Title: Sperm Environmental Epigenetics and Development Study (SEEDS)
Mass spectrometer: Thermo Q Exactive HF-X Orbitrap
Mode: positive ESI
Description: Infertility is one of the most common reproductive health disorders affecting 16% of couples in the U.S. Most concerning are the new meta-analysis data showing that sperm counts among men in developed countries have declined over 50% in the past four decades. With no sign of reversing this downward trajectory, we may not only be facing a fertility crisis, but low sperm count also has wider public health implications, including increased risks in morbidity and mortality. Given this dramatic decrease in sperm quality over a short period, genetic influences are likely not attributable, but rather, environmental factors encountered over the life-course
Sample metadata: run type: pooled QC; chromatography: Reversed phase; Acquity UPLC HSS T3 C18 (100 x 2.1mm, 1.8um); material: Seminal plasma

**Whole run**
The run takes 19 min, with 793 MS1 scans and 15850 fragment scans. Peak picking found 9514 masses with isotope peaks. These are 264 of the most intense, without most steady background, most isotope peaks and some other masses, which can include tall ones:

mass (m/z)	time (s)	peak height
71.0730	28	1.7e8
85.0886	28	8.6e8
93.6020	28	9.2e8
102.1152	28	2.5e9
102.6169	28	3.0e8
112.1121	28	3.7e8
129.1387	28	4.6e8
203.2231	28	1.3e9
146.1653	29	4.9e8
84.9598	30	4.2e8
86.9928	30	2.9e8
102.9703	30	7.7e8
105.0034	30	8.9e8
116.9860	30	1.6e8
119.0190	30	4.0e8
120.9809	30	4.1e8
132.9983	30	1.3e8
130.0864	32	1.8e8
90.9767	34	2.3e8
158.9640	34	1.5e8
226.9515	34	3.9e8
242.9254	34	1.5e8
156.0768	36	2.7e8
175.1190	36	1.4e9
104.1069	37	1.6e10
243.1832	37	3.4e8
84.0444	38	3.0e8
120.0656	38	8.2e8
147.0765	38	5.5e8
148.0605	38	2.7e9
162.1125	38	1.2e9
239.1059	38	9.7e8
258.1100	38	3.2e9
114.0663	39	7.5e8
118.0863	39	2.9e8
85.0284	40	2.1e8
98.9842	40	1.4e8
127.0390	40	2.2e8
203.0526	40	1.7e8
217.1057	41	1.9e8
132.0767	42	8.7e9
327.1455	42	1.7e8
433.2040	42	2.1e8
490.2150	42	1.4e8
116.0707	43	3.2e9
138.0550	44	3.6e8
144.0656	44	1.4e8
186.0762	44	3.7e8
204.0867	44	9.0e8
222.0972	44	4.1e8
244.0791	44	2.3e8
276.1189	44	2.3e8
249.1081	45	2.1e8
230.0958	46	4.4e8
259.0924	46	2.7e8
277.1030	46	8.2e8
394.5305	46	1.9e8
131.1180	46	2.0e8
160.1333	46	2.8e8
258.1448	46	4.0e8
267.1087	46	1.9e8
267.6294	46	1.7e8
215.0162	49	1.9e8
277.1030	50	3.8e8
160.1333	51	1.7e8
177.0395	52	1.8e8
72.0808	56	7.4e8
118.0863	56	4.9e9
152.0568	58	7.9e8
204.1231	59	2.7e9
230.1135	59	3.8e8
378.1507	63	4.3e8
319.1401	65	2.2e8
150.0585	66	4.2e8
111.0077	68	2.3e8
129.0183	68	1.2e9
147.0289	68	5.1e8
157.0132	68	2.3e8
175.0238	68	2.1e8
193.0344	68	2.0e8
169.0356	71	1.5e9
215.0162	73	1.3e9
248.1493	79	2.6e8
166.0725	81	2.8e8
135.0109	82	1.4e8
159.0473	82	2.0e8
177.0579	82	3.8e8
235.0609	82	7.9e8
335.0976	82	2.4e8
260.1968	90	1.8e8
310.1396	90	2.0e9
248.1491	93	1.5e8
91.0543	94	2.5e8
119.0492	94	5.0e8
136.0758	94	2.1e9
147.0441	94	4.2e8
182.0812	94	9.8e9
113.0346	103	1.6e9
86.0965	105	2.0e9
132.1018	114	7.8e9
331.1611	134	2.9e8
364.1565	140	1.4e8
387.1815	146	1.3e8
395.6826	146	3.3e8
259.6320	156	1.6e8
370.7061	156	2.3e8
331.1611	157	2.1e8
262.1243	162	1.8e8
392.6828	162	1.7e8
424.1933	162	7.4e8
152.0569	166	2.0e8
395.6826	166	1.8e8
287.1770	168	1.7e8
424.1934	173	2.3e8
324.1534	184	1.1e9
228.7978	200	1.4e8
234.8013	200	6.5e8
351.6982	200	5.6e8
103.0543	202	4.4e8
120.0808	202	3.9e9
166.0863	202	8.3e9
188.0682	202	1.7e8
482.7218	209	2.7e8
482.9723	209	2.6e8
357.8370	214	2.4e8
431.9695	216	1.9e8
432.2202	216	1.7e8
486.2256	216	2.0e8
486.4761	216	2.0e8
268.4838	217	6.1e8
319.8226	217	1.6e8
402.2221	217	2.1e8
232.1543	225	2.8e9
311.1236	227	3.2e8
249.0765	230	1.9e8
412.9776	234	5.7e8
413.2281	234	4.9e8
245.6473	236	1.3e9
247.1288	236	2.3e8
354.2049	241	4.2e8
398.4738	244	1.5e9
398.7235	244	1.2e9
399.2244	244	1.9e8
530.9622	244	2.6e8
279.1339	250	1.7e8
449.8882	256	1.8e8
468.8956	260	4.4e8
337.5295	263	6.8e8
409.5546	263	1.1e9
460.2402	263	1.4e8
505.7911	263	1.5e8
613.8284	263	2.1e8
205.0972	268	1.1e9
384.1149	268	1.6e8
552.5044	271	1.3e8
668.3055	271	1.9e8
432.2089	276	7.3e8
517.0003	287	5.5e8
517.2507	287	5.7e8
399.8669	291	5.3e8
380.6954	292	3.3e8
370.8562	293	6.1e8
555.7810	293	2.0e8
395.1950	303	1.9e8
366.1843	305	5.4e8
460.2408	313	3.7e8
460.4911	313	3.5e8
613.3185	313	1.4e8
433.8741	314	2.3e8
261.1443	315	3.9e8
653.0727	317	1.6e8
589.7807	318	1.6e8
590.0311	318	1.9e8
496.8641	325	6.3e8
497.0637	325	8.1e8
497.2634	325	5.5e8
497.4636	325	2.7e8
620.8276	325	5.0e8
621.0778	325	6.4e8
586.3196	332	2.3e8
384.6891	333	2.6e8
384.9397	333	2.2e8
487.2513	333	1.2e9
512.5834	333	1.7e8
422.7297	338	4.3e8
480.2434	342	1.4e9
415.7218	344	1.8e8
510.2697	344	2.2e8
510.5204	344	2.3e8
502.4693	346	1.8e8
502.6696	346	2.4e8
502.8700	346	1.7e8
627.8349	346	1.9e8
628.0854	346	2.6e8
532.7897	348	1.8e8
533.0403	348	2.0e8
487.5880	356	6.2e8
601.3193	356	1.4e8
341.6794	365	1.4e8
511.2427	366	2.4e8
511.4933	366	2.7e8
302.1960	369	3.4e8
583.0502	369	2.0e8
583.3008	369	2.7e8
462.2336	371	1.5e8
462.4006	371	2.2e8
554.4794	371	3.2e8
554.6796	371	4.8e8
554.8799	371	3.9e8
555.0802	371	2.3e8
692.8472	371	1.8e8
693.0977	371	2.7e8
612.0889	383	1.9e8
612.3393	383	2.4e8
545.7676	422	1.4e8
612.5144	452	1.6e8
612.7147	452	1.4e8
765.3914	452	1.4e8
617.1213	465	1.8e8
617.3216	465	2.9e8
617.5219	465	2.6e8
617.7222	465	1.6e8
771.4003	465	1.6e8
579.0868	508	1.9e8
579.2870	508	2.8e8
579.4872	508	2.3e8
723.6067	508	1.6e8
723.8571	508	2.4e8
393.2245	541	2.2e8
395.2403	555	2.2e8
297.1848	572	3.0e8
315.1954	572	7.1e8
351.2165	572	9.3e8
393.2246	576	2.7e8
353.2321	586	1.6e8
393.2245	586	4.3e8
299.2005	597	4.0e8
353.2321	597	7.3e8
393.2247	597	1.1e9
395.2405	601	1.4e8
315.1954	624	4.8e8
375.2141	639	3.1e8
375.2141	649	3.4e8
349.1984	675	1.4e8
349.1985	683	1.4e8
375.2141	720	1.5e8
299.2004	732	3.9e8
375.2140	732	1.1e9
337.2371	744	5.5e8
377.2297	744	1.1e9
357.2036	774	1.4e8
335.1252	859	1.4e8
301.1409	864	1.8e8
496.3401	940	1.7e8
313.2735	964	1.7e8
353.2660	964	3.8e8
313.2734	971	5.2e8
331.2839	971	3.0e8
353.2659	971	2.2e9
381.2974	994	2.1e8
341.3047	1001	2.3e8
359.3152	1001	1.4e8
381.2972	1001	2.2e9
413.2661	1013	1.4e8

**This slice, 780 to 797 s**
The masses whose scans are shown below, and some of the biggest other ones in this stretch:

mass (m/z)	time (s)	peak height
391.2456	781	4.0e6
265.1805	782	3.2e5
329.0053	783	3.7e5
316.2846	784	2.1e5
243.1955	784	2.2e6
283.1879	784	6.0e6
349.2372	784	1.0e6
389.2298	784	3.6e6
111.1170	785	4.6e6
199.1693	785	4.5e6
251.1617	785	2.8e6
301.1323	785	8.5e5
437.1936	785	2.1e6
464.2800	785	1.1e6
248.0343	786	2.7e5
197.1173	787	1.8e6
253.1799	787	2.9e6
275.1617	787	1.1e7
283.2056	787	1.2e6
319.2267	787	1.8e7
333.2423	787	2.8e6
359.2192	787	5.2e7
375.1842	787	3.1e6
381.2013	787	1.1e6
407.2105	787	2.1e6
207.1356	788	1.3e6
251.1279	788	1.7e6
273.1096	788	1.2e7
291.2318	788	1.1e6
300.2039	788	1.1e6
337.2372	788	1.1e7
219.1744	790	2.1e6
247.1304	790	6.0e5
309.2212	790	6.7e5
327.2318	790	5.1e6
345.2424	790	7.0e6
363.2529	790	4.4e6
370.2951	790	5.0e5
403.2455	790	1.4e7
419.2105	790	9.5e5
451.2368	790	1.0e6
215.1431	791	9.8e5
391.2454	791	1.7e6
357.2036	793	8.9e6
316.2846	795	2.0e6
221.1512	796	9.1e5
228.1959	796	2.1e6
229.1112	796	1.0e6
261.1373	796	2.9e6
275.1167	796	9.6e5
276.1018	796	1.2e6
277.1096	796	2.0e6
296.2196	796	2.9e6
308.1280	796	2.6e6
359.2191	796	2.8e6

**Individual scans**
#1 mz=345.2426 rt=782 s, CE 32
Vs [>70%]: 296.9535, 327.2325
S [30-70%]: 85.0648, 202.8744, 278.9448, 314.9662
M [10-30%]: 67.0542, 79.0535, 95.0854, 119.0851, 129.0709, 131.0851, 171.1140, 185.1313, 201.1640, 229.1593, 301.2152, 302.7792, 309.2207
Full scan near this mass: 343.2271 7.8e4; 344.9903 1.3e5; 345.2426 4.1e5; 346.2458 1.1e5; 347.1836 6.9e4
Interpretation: Composition C22H33O3+; not identified further.
Assigned peaks: 327.2325 C22H31O2+ (H2O lost); 309.2207 C22H29O+ (2 H2O lost); 229.1593 C16H21O+ (C6H12O2 lost); 201.1640 C15H21+ (C7H12O3 lost); 131.0851 C10H11+; 129.0709 C10H9+; 119.0851 C9H11+; 95.0854 C7H11+; 85.0648 C5H9O+; 79.0535 C6H7+; 67.0542 C5H7+
Candidates for C22H32O3 [M+H]+, with the chance of each: Medrysone, CC(=O)C1CCC2C3CC(C)C4=CC(=O)CCC4(C)C3C(O)CC12C, p=21%; something else, p=79%

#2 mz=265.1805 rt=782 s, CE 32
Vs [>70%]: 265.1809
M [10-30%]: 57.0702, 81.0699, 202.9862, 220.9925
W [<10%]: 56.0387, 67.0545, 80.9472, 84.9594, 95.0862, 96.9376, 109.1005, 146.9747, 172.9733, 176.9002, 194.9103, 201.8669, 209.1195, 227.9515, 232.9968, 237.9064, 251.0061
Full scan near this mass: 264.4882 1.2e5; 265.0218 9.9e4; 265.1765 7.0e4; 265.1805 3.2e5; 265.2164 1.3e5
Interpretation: Fragments with one fitting formula: 81.0699 C6H9+, 67.0545 C5H7+, 57.0702 C4H9+. The spectrum may be mixed.

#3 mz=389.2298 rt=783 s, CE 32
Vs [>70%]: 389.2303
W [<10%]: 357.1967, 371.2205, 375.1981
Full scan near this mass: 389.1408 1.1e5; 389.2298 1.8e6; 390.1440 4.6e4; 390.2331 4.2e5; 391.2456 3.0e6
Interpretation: Composition C21H34NaO5+; not identified further.
Assigned peaks: 389.2303 C21H34NaO5+ precursor; 371.2205 C21H32NaO4+ (H2O lost)
Candidates for C21H34O5 [M+Na]+, with the chance of each: Prostaglandin E2 methyl ester, CCCCCC(O)C=CC1C(O)CC(=O)C1CC=CCCCC(=O)OC, p=7%; Arbaprostil, CCCCCC(C)(O)C=CC1C(O)CC(=O)C1CC=CCCCC(=O)O, p=6%; something else, p=87%

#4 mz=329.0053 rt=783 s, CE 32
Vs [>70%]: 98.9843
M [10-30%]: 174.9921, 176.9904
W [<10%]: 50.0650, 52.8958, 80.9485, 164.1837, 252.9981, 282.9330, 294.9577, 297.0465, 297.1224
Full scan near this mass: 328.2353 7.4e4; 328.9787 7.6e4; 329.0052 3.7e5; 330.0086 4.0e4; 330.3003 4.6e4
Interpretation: Reads as inorganic or metal-containing ion.

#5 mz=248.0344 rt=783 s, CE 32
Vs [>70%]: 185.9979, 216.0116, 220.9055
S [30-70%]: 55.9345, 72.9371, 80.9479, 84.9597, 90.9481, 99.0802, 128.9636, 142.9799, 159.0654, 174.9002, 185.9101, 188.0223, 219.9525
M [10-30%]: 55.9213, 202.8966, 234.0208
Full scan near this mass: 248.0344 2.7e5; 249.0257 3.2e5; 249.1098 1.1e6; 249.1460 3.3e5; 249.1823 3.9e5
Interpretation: Reads as inorganic or metal-containing ion.

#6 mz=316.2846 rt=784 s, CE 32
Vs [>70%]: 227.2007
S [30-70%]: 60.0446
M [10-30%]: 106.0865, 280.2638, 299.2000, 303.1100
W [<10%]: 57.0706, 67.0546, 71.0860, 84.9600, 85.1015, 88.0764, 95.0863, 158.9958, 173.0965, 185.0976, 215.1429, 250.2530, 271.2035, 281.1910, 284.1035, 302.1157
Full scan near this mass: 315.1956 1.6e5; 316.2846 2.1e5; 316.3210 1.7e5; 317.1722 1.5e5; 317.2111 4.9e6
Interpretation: Ion C18H38NO3+, likely [M+H]+ of C18H37NO3; structure open.
Assigned peaks: 280.2638 C18H34NO+ (2 H2O lost); 250.2530 C17H32N+; 227.2007 C14H27O2+ (C4H11NO lost); 106.0865 C4H12NO2+; 88.0764 C4H10NO+; 71.0860 C5H11+; 67.0546 C5H7+; 60.0446 C2H6NO+; 57.0706 C4H9+

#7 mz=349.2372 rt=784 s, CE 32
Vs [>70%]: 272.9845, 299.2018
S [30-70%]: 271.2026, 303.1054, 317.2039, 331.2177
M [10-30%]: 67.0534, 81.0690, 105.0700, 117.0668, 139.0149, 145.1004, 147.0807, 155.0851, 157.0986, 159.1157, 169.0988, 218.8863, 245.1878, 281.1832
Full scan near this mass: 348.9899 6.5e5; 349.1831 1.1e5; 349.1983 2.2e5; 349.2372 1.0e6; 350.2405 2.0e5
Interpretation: Composition C21H33O4+; not identified further. The spectrum may be mixed.

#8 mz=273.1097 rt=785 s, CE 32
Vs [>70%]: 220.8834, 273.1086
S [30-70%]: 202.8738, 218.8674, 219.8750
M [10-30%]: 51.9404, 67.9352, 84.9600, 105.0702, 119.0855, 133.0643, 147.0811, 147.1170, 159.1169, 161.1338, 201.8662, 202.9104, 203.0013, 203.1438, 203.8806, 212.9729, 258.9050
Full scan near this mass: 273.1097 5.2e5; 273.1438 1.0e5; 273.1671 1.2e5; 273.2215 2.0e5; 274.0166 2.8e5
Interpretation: Composition C14H18NaO4+; not identified further. Another ion of the same compound would help confirm this. The spectrum may be mixed.

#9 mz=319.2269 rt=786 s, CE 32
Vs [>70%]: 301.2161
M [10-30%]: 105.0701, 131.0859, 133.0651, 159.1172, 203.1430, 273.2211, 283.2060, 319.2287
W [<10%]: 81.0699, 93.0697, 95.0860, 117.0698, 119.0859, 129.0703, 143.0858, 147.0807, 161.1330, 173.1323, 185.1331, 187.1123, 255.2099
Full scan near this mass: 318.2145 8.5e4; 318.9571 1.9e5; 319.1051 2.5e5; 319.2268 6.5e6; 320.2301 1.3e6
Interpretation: Composition C20H31O3+; not identified further.
Assigned peaks: 319.2287 C20H31O3+ precursor; 301.2161 C20H29O2+ (H2O lost); 283.2060 C20H27O+ (2 H2O lost); 273.2211 C19H29O+ (CH2O2 lost); 203.1430 C14H19O+ (C6H12O2 lost); 187.1123 C13H15O+ (C7H16O2 lost); 185.1331 C14H17+ (C6H14O3 lost); 173.1323 C13H17+ (C7H14O3 lost); 161.1330 C12H17+ (C8H14O3 lost); 159.1172 C12H15+ (C8H16O3 lost); 147.0807 C10H11O+ (C10H20O2 lost); 143.0858 C11H11+ (C9H20O3 lost); 133.0651 C9H9O+ (C11H22O2 lost); 131.0859 C10H11+ (C10H20O3 lost); 129.0703 C10H9+ (C10H22O3 lost); 119.0859 C9H11+; 117.0698 C9H9+; 105.0701 C8H9+; 95.0860 C7H11+; 93.0697 C7H9+; 81.0699 C6H9+

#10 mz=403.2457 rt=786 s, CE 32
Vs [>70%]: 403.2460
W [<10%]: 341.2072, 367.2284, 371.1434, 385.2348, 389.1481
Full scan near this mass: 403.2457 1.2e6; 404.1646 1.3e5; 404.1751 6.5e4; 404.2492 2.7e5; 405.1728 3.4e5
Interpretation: Ion C22H36NaO5+, likely [M+Na]+ of C22H36O5; structure open. Likely class: Fatty Acyls.
Assigned peaks: 403.2460 C22H36NaO5+ precursor; 385.2348 C22H34NaO4+ (H2O lost)

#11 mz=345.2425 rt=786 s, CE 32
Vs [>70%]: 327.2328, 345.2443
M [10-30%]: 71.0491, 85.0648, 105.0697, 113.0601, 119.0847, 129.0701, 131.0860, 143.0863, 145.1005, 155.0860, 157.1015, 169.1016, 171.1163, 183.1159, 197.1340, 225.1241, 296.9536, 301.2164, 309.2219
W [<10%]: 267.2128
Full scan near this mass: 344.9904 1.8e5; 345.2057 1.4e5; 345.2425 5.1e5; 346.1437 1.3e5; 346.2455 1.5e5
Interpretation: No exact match. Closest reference: PGB1, CCCCCC(O)C=CC1=C(CCCCCCC(=O)O)C(=O)CC1 ([M+H-H2O]+ 319.2268), shifted by +26.0157 (+C2H2). Ion formula C22H33O3+. The scaffold is a hypothesis.
Assigned peaks: 345.2443 C22H33O3+ precursor; 327.2328 C22H31O2+ (H2O lost); 309.2219 C22H29O+ (2 H2O lost); 301.2164 C20H29O2+ (C2H4O lost); 171.1163 C13H15+ (C9H18O3 lost); 169.1016 C13H13+ (C9H20O3 lost); 157.1015 C12H13+ (C10H20O3 lost); 155.0860 C12H11+ (C10H22O3 lost); 145.1005 C11H13+; 143.0863 C11H11+; 131.0860 C10H11+; 129.0701 C10H9+; 119.0847 C9H11+; 113.0601 C6H9O2+; 105.0697 C8H9+; 71.0491 C4H7O+

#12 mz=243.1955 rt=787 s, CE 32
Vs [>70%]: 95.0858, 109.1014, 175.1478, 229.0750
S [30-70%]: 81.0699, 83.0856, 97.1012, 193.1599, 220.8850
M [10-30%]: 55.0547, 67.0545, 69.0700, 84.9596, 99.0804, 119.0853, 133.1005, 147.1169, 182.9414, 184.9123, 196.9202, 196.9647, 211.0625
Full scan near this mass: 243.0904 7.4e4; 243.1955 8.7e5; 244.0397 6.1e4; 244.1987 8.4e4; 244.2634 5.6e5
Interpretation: Composition C14H27O3+; not identified further.
Assigned peaks: 193.1599 C13H21O+; 175.1478 C13H19+; 147.1169 C11H15+; 133.1005 C10H13+; 119.0853 C9H11+; 109.1014 C8H13+ (C6H14O3 lost); 99.0804 C6H11O+ (C8H16O2 lost); 97.1012 C7H13+ (C7H14O3 lost); 95.0858 C7H11+ (C7H16O3 lost); 83.0856 C6H11+ (C8H16O3 lost); 81.0699 C6H9+ (C8H18O3 lost); 69.0700 C5H9+ (C9H18O3 lost); 67.0545 C5H7+ (C9H20O3 lost); 55.0547 C4H7+ (C10H20O3 lost)

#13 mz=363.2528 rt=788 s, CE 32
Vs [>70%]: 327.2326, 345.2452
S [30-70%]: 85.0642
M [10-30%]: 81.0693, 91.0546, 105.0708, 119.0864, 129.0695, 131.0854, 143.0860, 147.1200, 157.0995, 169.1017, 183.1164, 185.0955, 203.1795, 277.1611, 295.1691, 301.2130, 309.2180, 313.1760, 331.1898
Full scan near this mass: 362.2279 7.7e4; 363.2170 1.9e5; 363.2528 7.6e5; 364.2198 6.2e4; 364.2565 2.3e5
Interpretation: Composition C22H35O4+; not identified further.
Assigned peaks: 327.2326 C22H31O2+ (2 H2O lost); 203.1795 C15H23+ (C7H12O4 lost); 185.0955 C13H13O+; 183.1164 C14H15+; 169.1017 C13H13+; 143.0860 C11H11+; 131.0854 C10H11+; 129.0695 C10H9+; 119.0864 C9H11+; 105.0708 C8H9+; 91.0546 C7H7+; 85.0642 C5H9O+; 81.0693 C6H9+

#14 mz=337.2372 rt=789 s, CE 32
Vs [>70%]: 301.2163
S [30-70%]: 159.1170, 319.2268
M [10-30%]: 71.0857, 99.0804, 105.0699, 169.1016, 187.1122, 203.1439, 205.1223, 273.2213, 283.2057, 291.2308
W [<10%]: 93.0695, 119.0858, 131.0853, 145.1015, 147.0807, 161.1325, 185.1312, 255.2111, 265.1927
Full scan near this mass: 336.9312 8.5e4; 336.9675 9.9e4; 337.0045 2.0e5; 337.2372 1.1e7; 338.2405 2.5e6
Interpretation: Composition C20H33O4+; not identified further.
Assigned peaks: 319.2268 C20H31O3+ (H2O lost); 301.2163 C20H29O2+ (2 H2O lost); 283.2057 C20H27O+ (3 H2O lost); 273.2213 C19H29O+ (CH2O2 + H2O lost); 255.2111 C19H27+; 205.1223 C13H17O2+ (C7H16O2 lost); 203.1439 C14H19O+ (C6H14O3 lost); 169.1016 C13H13+; 161.1325 C12H17+ (C8H16O4 lost); 159.1170 C12H15+ (C8H18O4 lost); 147.0807 C10H11O+ (C10H22O3 lost); 145.1015 C11H13+ (C9H20O4 lost); 131.0853 C10H11+; 119.0858 C9H11+; 105.0699 C8H9+; 99.0804 C6H11O+; 93.0695 C7H9+; 71.0857 C5H11+

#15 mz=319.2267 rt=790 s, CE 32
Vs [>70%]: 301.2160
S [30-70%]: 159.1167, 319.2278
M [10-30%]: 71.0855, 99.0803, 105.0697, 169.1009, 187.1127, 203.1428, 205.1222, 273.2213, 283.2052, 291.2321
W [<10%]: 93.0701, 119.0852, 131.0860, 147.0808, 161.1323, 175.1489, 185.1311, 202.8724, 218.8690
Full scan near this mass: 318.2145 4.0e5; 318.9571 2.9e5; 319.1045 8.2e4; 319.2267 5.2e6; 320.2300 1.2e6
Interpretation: Composition C20H31O3+; not identified further.
Assigned peaks: 319.2278 C20H31O3+ precursor; 301.2160 C20H29O2+ (H2O lost); 291.2321 C19H31O2+ (CO lost); 283.2052 C20H27O+ (2 H2O lost); 273.2213 C19H29O+ (CH2O2 lost); 205.1222 C13H17O2+ (C7H14O lost); 203.1428 C14H19O+ (C6H12O2 lost); 187.1127 C13H15O+ (C7H16O2 lost); 175.1489 C13H19+ (C7H12O3 lost); 169.1009 C13H13+; 161.1323 C12H17+ (C8H14O3 lost); 159.1167 C12H15+ (C8H16O3 lost); 147.0808 C10H11O+ (C10H20O2 lost); 131.0860 C10H11+ (C10H20O3 lost); 119.0852 C9H11+; 105.0697 C8H9+; 99.0803 C6H11O+; 93.0701 C7H9+; 71.0855 C5H11+

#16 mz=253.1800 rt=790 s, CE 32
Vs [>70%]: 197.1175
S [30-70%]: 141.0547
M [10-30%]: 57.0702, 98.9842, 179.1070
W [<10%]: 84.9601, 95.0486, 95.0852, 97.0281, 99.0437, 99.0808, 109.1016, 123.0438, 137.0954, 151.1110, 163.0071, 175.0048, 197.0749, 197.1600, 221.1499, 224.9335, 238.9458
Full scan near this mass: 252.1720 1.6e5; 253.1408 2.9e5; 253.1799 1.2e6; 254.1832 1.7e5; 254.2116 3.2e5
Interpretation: Ion C15H25O3+, likely [M+H]+ of C15H24O3; structure open.
Assigned peaks: 197.1175 C11H17O3+ (C4H8 lost); 179.1070 C11H15O2+ (C4H10O lost); 141.0547 C7H9O3+ (C8H16 lost); 123.0438 C7H7O2+ (C8H18O lost); 97.0281 C5H5O2+ (C10H20O lost); 57.0702 C4H9+ (C11H16O3 lost)
Candidates for C15H24O3 [M+H]+, with the chance of each: 5,7-ditert-butyl-8-oxabicyclo[3.2.1]octane-3,6-dione, CC(C)(C)C1C(=O)C2(C(C)(C)C)CC(=O)CC1O2, p=9%; CC(C)(C)CC(=O)C=CC=CC(=O)OC(C)(C)C (in silico), p=4%; something else, p=87%

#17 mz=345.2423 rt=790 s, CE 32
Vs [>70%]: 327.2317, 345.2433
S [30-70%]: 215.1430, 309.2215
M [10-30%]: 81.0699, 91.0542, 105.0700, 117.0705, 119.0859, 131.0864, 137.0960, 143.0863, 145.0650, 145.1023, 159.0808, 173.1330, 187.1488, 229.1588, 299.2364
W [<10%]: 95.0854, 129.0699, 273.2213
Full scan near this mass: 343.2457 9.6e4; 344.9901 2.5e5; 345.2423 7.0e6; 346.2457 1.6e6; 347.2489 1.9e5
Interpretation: Composition C22H33O3+; not identified further.
Assigned peaks: 345.2433 C22H33O3+ precursor; 327.2317 C22H31O2+ (H2O lost); 309.2215 C22H29O+ (2 H2O lost); 299.2364 C21H31O+ (CH2O2 lost); 273.2213 C19H29O+ (C3H4O2 lost); 229.1588 C16H21O+ (C6H12O2 lost); 215.1430 C15H19O+ (C7H14O2 lost); 187.1488 C14H19+ (C8H14O3 lost); 173.1330 C13H17+ (C9H16O3 lost); 159.0808 C11H11O+ (C11H22O2 lost); 145.1023 C11H13+; 145.0650 C10H9O+; 143.0863 C11H11+; 137.0960 C9H13O+; 131.0864 C10H11+; 129.0699 C10H9+; 119.0859 C9H11+; 117.0705 C9H9+; 105.0700 C8H9+; 95.0854 C7H11+; 91.0542 C7H7+; 81.0699 C6H9+

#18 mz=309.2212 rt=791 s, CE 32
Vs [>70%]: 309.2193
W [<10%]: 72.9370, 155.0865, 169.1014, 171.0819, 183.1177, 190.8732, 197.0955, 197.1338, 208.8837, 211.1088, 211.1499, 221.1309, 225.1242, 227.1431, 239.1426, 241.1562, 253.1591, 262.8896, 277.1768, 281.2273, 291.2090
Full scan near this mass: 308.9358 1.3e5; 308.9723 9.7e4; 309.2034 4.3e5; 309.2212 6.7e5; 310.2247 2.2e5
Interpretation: Appears at about the same time as scan 1, and the two masses fit one molecule, C22H32O3, as [M+H]+ there and [M+H-2H2O]+ here. From this scan alone: Mass differences fit CO to 281.2273, C4H8 to 253.1591. Fragments with one fitting formula: 169.1014 C13H13+. The spectrum may be mixed.

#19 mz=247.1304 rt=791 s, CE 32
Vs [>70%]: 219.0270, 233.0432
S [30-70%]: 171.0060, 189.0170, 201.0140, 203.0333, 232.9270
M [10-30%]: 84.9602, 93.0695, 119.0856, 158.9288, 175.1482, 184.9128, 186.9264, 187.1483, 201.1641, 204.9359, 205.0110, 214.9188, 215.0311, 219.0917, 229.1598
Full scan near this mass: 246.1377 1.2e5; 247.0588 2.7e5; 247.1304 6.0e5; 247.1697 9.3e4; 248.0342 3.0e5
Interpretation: Fragments with one fitting formula: 119.0856 C9H11+, 93.0695 C7H9+. The spectrum may be mixed.

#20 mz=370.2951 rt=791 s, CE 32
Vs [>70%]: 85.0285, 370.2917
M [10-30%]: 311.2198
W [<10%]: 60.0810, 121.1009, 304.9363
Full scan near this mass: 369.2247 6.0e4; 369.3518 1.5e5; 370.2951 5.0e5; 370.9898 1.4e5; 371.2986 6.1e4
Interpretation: Tentative formulas, best first: C21H40NO4+, score 0.86. Assuming C21H40NO4+: assigned product ions: 121.1009 C9H13+, 85.0285 C4H5O2+, 60.0810 C3H10N+.

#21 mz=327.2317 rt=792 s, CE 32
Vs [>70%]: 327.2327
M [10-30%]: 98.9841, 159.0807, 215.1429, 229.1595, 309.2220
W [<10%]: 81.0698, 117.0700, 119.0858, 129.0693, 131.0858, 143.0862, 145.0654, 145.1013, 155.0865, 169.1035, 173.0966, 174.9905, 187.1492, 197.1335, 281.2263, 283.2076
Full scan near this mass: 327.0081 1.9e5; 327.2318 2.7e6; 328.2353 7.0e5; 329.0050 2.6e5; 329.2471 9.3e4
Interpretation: Elutes with scan 1, and together they fit one molecule, C22H32O3, as [M+H]+ there and [M+H-H2O]+ here. The ion is then C22H31O2+.
Assigned peaks: 327.2327 C22H31O2+ precursor; 309.2220 C22H29O+ (H2O lost); 281.2263 C21H29+ (CH2O2 lost); 229.1595 C16H21O+ (C6H10O lost); 215.1429 C15H19O+ (C7H12O lost); 197.1335 C15H17+ (C7H14O2 lost); 187.1492 C14H19+ (C8H12O2 lost); 173.0966 C12H13O+ (C10H18O lost); 159.0807 C11H11O+ (C11H20O lost); 155.0865 C12H11+ (C10H20O2 lost); 145.1013 C11H13+ (C11H18O2 lost); 145.0654 C10H9O+ (C12H22O lost); 143.0862 C11H11+ (C11H20O2 lost); 131.0858 C10H11+ (C12H20O2 lost); 129.0693 C10H9+ (C12H22O2 lost); 119.0858 C9H11+; 117.0700 C9H9+; 81.0698 C6H9+

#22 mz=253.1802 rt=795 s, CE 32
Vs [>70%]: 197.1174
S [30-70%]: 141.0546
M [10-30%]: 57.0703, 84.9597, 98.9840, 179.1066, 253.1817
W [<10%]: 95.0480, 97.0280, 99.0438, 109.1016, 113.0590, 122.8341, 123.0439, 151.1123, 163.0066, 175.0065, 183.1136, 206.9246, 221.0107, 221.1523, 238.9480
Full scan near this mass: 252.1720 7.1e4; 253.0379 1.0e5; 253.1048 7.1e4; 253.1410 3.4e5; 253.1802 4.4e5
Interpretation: Ion C15H25O3+, likely [M+H]+ of C15H24O3; structure open.
Assigned peaks: 253.1817 C15H25O3+ precursor; 197.1174 C11H17O3+ (C4H8 lost); 179.1066 C11H15O2+ (C4H10O lost); 151.1123 C10H15O+ (C5H10O2 lost); 141.0546 C7H9O3+ (C8H16 lost); 123.0439 C7H7O2+ (C8H18O lost); 97.0280 C5H5O2+ (C10H20O lost); 57.0703 C4H9+ (C11H16O3 lost)
Candidates for C15H24O3 [M+H]+, with the chance of each: 5,7-ditert-butyl-8-oxabicyclo[3.2.1]octane-3,6-dione, CC(C)(C)C1C(=O)C2(C(C)(C)C)CC(=O)CC1O2, p=9%; CC(C)(C)CC(=O)C=CC=CC(=O)OC(C)(C)C (in silico), p=4%; something else, p=87%

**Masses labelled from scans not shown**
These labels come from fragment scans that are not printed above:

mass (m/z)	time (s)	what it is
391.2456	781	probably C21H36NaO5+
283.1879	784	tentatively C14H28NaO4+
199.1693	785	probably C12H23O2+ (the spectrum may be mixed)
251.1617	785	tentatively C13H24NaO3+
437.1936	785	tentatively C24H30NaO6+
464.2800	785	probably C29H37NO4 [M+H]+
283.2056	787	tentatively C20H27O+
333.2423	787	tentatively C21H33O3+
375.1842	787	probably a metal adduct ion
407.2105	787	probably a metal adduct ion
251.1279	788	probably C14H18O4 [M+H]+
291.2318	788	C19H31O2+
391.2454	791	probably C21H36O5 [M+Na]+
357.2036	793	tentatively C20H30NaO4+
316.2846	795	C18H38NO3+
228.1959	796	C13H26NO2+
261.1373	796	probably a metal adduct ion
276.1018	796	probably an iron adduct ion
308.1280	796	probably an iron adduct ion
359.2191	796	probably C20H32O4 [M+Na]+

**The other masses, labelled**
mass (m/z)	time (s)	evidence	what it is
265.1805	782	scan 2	unknown
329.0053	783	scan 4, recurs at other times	probably an inorganic or metal-containing ion (perhaps background, or a peak's tail)
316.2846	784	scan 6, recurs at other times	probably C18H37NO3 [M+H]+ (perhaps background, or a peak's tail)
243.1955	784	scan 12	C14H27O3+
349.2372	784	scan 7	probably C21H33O4+ (the spectrum may be mixed)
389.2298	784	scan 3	C21H34NaO5+
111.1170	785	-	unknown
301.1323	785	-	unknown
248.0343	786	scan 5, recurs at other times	probably an inorganic or metal-containing ion (perhaps background, or a peak's tail)
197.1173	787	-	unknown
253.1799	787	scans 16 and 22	probably C15H24O3 [M+H]+
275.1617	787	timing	probably [M+Na]+ of the molecule that gives 253.1799 (C15H24O3)
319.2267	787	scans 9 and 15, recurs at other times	C20H31O3+ (perhaps background, or a peak's tail)
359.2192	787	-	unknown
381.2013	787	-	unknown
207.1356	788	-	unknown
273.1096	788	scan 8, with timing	probably [M+Na]+ of the molecule that gives 251.1279 (C14H18O4)
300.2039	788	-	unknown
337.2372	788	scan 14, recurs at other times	C20H33O4+ (perhaps background, or a peak's tail)
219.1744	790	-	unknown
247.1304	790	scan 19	unknown
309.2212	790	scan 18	unknown
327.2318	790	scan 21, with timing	C22H31O2+, probably an in-source fragment of the molecule that gives 363.2529 (C22H35O4+)
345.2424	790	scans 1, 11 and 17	C22H33O3+
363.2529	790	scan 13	C22H35O4+
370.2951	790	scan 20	unknown
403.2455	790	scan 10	probably C22H36O5 [M+Na]+
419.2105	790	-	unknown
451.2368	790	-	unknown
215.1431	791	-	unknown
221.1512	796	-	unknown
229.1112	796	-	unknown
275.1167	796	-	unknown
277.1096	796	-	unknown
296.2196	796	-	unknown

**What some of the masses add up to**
- At 787 s, 2 masses probably come from one molecule, C15H24O3: 253.1799 [M+H]+ and 275.1617 [M+Na]+.
- At 788 s, 2 masses probably come from one molecule, C14H18O4: 251.1279 [M+H]+ and 273.1096 [M+Na]+.